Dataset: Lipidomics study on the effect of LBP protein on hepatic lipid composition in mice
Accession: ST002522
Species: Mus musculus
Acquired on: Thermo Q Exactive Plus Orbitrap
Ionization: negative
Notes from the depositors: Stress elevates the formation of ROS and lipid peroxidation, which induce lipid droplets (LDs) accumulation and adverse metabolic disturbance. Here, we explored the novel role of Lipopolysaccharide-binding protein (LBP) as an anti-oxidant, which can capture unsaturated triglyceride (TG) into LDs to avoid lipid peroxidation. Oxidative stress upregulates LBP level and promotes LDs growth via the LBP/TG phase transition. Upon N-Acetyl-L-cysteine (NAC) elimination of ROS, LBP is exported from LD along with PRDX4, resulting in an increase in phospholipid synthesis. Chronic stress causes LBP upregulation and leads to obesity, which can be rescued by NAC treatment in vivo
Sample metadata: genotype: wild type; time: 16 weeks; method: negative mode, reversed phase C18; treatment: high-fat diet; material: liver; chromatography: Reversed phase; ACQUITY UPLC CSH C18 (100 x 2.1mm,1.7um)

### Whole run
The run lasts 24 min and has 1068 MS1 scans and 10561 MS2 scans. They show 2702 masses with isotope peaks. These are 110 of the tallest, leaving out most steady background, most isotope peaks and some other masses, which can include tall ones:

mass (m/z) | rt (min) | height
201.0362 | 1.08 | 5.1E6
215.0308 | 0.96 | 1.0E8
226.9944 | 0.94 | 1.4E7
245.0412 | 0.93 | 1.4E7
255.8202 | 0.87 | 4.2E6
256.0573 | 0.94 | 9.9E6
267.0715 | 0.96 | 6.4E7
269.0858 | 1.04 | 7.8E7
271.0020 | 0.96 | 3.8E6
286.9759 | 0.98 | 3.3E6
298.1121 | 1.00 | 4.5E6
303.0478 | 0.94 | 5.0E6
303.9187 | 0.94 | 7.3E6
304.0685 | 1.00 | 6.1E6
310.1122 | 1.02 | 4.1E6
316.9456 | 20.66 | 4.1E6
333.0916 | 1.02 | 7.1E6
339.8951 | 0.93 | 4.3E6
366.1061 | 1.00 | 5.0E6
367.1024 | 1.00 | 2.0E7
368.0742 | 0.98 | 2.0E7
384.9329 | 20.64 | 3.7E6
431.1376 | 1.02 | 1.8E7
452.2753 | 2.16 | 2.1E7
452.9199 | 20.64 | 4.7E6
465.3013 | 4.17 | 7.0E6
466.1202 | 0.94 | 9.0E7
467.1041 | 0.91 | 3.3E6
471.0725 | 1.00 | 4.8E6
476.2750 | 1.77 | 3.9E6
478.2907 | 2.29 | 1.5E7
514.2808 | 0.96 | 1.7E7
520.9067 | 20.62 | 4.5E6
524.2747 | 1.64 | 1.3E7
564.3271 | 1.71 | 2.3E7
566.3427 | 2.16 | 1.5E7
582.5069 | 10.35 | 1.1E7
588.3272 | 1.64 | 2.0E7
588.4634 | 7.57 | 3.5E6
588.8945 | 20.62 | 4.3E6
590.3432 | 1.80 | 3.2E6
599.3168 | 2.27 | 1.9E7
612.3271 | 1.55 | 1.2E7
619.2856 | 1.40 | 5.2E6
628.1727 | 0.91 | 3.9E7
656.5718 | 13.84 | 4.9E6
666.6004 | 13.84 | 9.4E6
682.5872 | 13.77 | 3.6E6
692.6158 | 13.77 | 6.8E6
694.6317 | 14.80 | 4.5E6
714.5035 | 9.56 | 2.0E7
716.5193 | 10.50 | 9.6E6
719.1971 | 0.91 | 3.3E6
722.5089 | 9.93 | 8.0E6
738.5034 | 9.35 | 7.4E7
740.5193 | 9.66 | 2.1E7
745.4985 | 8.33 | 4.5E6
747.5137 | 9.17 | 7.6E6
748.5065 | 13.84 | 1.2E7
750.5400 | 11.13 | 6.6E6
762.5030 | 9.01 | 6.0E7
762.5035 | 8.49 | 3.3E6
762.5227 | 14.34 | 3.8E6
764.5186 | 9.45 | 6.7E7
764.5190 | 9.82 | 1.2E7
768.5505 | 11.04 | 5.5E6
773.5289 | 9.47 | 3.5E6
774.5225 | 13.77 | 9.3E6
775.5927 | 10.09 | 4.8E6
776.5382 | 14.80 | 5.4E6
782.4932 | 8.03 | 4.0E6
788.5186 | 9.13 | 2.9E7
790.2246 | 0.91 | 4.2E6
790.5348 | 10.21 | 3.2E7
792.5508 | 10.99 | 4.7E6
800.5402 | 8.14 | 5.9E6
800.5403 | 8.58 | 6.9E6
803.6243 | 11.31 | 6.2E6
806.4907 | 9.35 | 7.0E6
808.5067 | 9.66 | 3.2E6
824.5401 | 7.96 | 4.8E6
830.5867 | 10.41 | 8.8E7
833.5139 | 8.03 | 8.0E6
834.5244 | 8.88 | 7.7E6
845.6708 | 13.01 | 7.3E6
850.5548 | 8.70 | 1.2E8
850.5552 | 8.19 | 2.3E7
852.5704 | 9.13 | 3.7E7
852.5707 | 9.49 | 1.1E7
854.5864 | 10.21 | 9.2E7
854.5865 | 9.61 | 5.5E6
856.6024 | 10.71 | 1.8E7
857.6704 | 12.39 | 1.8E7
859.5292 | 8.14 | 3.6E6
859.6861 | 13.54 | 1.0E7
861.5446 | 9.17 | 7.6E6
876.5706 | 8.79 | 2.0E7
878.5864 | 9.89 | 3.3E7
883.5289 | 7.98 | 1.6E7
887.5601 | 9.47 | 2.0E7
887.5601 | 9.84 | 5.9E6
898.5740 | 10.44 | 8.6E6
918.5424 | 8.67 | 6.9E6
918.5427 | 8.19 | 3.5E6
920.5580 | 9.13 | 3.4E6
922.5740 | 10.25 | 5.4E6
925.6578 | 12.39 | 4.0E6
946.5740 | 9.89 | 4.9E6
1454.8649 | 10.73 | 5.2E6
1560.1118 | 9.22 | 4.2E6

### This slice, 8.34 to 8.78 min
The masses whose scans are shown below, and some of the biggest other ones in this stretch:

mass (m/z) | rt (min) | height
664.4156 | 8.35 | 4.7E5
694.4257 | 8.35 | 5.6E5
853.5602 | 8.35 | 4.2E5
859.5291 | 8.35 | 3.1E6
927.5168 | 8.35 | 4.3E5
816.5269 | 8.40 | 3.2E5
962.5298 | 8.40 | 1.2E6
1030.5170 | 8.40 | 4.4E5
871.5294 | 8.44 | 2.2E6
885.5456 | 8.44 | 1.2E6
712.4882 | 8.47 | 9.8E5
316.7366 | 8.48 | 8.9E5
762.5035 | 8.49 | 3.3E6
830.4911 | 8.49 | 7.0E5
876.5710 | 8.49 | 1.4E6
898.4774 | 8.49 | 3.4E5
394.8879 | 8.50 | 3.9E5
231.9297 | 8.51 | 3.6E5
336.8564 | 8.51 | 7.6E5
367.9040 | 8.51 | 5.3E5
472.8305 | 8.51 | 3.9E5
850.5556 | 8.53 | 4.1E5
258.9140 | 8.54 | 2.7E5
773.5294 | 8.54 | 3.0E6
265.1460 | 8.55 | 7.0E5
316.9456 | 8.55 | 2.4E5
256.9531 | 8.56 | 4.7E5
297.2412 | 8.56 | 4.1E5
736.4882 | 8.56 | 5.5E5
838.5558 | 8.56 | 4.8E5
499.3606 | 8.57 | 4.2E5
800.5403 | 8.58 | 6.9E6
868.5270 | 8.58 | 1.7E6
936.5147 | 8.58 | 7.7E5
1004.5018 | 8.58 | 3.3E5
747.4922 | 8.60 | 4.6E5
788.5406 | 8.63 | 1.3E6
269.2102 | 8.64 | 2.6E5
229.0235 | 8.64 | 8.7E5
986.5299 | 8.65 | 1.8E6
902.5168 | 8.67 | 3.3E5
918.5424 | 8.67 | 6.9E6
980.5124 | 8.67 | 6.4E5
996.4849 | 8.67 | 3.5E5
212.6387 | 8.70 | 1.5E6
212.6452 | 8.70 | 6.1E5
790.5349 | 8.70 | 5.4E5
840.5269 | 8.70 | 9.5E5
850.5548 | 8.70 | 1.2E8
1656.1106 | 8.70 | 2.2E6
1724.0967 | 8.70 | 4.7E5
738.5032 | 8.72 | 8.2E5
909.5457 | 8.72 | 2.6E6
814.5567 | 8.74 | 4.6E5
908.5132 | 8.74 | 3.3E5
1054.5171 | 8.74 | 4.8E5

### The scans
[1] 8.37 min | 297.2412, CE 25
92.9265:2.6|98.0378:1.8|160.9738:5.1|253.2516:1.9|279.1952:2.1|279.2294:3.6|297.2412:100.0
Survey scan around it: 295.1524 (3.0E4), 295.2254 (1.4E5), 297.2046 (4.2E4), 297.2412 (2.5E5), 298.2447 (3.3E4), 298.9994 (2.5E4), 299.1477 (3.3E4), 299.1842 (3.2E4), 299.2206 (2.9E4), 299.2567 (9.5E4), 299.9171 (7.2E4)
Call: Tentative composition C18H33O3-.

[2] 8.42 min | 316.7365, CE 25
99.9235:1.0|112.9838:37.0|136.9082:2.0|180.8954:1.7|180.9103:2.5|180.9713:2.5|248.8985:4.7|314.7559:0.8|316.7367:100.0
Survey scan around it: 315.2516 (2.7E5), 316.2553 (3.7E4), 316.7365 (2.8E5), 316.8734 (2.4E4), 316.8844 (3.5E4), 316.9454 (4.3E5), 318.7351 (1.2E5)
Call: Likely inorganic or metal-containing ion. The spectrum may be mixed.

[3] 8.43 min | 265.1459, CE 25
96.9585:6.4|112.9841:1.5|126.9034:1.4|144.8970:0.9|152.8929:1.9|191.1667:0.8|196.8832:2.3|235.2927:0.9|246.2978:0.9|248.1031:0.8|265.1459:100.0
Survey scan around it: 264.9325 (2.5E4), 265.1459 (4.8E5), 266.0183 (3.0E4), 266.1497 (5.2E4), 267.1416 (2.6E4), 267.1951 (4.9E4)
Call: Likely inorganic or metal-containing ion.

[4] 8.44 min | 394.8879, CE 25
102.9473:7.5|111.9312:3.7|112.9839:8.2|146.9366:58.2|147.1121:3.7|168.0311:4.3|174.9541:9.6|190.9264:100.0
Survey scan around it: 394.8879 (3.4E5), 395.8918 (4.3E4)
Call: Likely inorganic or metal-containing ion.

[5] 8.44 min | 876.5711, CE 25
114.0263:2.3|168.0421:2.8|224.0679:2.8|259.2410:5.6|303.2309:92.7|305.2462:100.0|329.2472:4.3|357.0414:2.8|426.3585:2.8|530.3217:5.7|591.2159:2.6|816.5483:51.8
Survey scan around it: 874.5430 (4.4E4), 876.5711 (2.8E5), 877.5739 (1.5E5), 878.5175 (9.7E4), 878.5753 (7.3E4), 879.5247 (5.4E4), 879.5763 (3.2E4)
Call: The fragments point to phosphatidylcholine: PC 20:3_20:4, C48H82NO8P, [M+HCOO]-.
Annotated peaks:
  259.2410 C19H31-
  303.2309 C20H31O2-
  305.2462 C20H33O2-
  530.3217 C27H49NO7P-
  816.5483 C47H79NO8P- (C2H4O2 lost)

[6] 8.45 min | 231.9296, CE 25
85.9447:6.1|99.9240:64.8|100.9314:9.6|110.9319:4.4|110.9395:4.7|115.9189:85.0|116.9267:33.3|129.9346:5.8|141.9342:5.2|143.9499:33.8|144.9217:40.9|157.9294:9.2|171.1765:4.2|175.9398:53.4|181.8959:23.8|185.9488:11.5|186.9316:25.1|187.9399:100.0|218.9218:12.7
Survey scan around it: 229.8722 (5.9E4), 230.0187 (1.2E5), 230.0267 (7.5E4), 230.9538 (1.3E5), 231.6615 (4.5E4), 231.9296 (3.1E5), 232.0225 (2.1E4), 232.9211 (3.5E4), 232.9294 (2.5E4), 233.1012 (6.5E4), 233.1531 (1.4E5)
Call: Likely inorganic or metal-containing ion.

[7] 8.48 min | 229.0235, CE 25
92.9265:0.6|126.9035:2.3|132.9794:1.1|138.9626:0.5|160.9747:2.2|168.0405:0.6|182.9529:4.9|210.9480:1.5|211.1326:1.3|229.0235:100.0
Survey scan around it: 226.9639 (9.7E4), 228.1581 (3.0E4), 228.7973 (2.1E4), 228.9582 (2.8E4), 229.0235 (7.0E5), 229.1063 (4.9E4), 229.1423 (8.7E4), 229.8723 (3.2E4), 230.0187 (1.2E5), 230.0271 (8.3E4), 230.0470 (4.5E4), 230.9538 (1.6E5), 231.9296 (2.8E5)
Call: Likely inorganic or metal-containing ion.

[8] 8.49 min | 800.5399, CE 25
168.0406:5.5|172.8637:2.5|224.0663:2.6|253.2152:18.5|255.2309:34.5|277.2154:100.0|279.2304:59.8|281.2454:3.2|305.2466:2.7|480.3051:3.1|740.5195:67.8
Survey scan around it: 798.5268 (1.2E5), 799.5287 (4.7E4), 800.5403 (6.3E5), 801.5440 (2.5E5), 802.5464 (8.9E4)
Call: [M+HCOO]- of PC 34:3, C42H78NO8P (rule-based lipid annotation).
Annotated peaks:
  253.2152 C16H29O2-
  255.2309 C16H31O2-
  277.2154 C18H29O2-
  279.2304 C18H31O2-
  740.5195 C41H75NO8P- (C2H4O2 lost)

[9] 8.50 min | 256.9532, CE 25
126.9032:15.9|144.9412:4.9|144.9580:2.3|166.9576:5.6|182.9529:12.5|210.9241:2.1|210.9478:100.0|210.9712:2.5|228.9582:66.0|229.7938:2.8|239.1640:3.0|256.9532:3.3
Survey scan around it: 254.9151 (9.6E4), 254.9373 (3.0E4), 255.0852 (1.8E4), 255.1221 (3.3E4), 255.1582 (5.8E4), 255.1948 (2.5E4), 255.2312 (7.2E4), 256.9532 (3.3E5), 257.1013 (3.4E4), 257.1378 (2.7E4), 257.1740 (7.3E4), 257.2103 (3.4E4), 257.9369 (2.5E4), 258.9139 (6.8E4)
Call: Likely inorganic or metal-containing ion.

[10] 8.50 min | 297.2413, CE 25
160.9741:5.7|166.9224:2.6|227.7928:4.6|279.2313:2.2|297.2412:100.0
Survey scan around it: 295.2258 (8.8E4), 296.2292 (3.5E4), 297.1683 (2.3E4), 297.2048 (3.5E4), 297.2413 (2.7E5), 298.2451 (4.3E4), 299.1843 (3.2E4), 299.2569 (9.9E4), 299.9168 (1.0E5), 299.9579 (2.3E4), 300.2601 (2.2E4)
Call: The ion is C18H33O3-. This scan alone may not settle the call.

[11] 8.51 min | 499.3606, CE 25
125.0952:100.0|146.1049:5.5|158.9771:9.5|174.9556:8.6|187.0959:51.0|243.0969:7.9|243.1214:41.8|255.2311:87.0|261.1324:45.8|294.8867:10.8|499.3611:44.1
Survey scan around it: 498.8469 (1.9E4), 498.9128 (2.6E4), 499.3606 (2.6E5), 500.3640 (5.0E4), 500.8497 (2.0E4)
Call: The ion is C28H51O7-.
Annotated peaks:
  125.0952 C8H13O-
  187.0959 C9H15O4-
  243.1214 C12H19O5-
  255.2311 C16H31O2-
  261.1324 C12H21O6-
  499.3611 C28H51O7- precursor

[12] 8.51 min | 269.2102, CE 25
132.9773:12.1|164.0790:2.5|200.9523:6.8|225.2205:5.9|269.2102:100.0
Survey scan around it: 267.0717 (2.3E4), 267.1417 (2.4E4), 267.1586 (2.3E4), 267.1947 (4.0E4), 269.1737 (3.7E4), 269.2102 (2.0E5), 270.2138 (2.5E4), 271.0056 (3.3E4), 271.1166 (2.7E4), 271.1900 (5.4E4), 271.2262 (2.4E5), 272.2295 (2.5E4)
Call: The ion is C16H29O3-. This scan alone may not settle the call.

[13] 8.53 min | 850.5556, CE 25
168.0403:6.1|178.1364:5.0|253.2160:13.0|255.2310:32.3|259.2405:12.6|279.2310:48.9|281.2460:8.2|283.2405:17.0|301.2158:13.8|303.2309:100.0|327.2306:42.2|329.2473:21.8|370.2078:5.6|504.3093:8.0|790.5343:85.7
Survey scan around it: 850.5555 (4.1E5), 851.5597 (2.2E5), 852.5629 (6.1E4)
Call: Level 3: PC 38:6 | C46H80NO8P | [M+HCOO]-. Only the total of carbons and double bonds is known.
Annotated peaks:
  253.2160 C16H29O2-
  255.2310 C16H31O2-
  259.2405 C19H31-
  279.2310 C18H31O2-
  281.2460 C18H33O2-
  283.2405 C21H31-
  301.2158 C20H29O2-
  303.2309 C20H31O2-
  327.2306 C22H31O2-
  790.5343 C45H77NO8P- (C2H4O2 lost)

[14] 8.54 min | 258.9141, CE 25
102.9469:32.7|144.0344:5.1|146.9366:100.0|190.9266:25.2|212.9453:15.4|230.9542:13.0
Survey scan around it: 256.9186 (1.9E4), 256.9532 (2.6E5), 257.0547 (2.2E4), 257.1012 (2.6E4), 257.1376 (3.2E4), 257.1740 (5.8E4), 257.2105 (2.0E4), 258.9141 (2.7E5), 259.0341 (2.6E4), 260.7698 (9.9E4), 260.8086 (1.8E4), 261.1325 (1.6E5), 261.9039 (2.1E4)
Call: Likely inorganic or metal-containing ion.

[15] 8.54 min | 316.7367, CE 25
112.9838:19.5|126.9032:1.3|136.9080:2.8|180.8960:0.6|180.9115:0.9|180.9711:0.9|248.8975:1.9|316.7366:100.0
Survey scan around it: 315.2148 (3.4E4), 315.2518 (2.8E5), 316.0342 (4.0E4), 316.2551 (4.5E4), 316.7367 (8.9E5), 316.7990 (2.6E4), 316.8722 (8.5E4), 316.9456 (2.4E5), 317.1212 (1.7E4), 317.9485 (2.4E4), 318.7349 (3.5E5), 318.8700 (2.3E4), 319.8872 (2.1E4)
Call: Likely inorganic or metal-containing ion.

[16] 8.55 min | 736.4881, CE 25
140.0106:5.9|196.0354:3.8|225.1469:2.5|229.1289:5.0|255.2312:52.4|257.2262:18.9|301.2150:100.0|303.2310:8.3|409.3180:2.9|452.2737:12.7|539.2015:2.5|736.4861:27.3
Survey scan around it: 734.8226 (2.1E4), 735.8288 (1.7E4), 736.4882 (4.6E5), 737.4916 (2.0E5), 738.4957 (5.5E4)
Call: PE 16:0_20:5, C41H72NO8P, [M-H]-; phosphatidylethanolamine by its class-specific fragments. Chain lengths come from the fragments; sn-positions and double-bond positions are open.
Annotated peaks:
  140.0106 C2H7NO4P-
  255.2312 C16H31O2-
  257.2262 C19H29-
  301.2150 C20H29O2-
  303.2310 C20H31O2-
  452.2737 C21H43NO7P-
  736.4861 C41H71NO8P- precursor

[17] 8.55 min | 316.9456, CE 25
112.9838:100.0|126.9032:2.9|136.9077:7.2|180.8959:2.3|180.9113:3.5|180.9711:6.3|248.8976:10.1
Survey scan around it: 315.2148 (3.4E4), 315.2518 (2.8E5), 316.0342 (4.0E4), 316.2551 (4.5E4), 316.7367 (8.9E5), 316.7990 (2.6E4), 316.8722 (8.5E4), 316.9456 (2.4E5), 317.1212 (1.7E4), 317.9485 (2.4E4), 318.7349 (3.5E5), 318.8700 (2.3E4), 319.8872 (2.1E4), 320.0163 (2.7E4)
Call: Likely inorganic or metal-containing ion. The spectrum may be mixed.

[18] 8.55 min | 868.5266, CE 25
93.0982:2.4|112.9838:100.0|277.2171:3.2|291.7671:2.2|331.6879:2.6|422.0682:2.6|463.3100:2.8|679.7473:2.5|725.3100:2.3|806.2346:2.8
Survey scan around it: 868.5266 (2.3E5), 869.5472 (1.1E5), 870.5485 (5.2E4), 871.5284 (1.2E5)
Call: Elutes with scan 8, and together they fit one molecule, C42H78NO8P, as [M+HCOO]- there and [M+HCOO+HCOONa]- here. That would make the ion C44H80NNaO12P-.
Annotated peaks:
  112.9838 C2H2NaO4-

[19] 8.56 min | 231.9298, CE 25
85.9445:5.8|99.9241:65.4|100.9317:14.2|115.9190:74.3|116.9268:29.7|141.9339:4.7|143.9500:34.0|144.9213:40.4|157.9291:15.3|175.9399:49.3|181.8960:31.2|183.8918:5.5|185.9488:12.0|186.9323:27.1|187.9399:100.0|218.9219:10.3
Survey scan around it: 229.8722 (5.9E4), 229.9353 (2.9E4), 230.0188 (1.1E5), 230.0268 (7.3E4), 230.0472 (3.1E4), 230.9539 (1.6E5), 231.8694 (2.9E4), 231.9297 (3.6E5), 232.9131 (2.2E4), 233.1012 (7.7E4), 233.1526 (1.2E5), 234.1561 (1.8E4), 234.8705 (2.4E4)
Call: Likely inorganic or metal-containing ion.

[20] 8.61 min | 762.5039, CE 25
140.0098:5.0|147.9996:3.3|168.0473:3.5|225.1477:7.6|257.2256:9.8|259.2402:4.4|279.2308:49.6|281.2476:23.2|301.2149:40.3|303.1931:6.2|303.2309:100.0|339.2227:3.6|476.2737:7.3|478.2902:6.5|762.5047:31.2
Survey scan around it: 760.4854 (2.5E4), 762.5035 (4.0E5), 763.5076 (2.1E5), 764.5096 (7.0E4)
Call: Fragments are those of a phosphatidylethanolamine. Mass fits PE 38:6, C43H74NO8P, as [M-H]-.
Annotated peaks:
  140.0098 C2H7NO4P-
  225.1477 C13H21O3-
  257.2256 C19H29-
  259.2402 C19H31-
  279.2308 C18H31O2-
  301.2149 C20H29O2-
  303.2309 C20H31O2-
  476.2737 C23H43NO7P-
  478.2902 C23H45NO7P-
  762.5047 C43H73NO8P- precursor

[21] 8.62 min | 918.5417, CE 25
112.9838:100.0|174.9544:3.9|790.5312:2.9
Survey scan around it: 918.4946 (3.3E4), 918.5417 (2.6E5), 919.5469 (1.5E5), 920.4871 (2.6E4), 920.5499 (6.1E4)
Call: The ion is C48H82NNaO12P-. This ion alone may not settle the call.
Annotated peaks:
  112.9838 C2H2NaO4-

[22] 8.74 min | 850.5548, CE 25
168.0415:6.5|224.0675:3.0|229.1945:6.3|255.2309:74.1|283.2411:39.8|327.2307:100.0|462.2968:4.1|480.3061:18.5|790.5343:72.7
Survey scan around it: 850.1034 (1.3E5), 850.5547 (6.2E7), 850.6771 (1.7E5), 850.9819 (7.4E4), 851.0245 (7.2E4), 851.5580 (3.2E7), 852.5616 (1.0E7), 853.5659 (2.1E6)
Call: PC 16:0_22:6, C46H80NO8P, [M+HCOO]-; phosphatidylcholine by its class-specific fragments.
Annotated peaks:
  168.0415 C4H11NO4P-
  229.1945 C17H25-
  255.2309 C16H31O2-
  283.2411 C21H31-
  327.2307 C22H31O2-
  480.3061 C23H47NO7P-
  790.5343 C45H77NO8P- (C2H4O2 lost)

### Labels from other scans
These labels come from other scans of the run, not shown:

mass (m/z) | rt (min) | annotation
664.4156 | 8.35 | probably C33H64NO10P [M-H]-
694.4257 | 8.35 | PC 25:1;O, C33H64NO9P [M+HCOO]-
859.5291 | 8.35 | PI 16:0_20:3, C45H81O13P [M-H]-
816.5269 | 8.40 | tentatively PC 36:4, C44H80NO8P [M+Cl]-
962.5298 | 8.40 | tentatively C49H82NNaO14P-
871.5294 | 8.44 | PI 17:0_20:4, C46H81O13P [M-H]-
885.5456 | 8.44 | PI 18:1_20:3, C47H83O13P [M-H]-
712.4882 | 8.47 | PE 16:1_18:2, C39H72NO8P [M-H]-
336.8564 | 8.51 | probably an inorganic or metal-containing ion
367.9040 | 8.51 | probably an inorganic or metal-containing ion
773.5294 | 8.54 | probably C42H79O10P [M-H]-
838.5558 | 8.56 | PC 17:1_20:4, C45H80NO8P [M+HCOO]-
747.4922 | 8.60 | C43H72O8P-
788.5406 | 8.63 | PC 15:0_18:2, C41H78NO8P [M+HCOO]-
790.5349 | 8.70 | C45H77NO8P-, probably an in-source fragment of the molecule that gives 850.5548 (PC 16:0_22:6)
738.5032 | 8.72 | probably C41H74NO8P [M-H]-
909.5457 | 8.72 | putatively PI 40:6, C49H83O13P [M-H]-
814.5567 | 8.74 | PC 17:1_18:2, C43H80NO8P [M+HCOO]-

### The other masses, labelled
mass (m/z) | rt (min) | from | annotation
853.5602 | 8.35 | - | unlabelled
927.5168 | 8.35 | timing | probably [M-H+HCOONa]- of the molecule that gives 859.5291 (PI 16:0_20:3)
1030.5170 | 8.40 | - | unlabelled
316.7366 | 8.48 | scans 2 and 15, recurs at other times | probably an inorganic or metal-containing ion (perhaps background, or a peak's tail)
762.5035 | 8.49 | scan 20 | PE 38:6, C43H74NO8P [M-H]-
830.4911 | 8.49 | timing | probably [M-H+HCOONa]- of the molecule that gives 762.5035 (PE 38:6)
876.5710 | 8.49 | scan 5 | PC 20:3_20:4, C48H82NO8P [M+HCOO]-
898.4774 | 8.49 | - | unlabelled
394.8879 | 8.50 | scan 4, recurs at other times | probably an inorganic or metal-containing ion (perhaps background, or a peak's tail)
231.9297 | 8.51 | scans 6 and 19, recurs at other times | probably an inorganic or metal-containing ion (perhaps background, or a peak's tail)
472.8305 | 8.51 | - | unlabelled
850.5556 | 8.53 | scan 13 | PC 38:6, C46H80NO8P [M+HCOO]-
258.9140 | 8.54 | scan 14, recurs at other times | probably an inorganic or metal-containing ion (perhaps background, or a peak's tail)
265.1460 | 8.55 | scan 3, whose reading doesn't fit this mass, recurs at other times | unlabelled (perhaps background, or a peak's tail)
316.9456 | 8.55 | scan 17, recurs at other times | probably an inorganic or metal-containing ion (perhaps background, or a peak's tail)
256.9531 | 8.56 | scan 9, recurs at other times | probably an inorganic or metal-containing ion (perhaps background, or a peak's tail)
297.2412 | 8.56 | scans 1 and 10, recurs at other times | tentatively C18H33O3- (perhaps background, or a peak's tail)
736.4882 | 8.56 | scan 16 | PE 16:0_20:5, C41H72NO8P [M-H]-
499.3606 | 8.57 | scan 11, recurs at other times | C28H51O7- (perhaps background, or a peak's tail)
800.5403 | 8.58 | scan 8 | PC 34:3, C42H78NO8P [M+HCOO]-
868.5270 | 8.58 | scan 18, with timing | probably [M+HCOO+HCOONa]- of the molecule that gives 800.5403 (PC 34:3)
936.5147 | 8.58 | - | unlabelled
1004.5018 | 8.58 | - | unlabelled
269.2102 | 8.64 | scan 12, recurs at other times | probably C16H29O3- (perhaps background, or a peak's tail)
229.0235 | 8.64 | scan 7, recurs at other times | probably an inorganic or metal-containing ion (perhaps background, or a peak's tail)
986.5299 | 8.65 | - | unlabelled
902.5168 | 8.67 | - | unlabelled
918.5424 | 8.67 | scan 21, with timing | probably [M+HCOO+HCOONa]- of the molecule that gives 850.5548 (PC 16:0_22:6)
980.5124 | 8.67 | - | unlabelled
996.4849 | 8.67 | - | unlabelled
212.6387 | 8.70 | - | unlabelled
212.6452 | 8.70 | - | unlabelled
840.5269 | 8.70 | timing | probably [M+Cl]- of the molecule that gives 850.5548 (PC 16:0_22:6)
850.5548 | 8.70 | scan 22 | PC 16:0_22:6, C46H80NO8P [M+HCOO]-
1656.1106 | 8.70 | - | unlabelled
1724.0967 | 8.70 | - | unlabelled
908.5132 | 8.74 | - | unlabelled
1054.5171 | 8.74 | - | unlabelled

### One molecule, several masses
- At 8.35 min, 2 masses probably come from one molecule, PI 16:0_20:3 (C45H81O13P): 859.5291 [M-H]- and 927.5168 [M-H+HCOONa]-.
- At 8.49 min, 2 masses probably come from one molecule, PE 38:6 (C43H74NO8P): 762.5035 [M-H]- and 830.4911 [M-H+HCOONa]-.
- At 8.58 min, 2 masses probably come from one molecule, PC 34:3 (C42H78NO8P): 800.5403 [M+HCOO]- and 868.5270 [M+HCOO+HCOONa]-.
- At 8.70 min, 4 masses probably come from one molecule, PC 16:0_22:6 (C46H80NO8P): 850.5548 [M+HCOO]-, 840.5269 [M+Cl]-, 918.5424 [M+HCOO+HCOONa]- and 790.5349 fragment.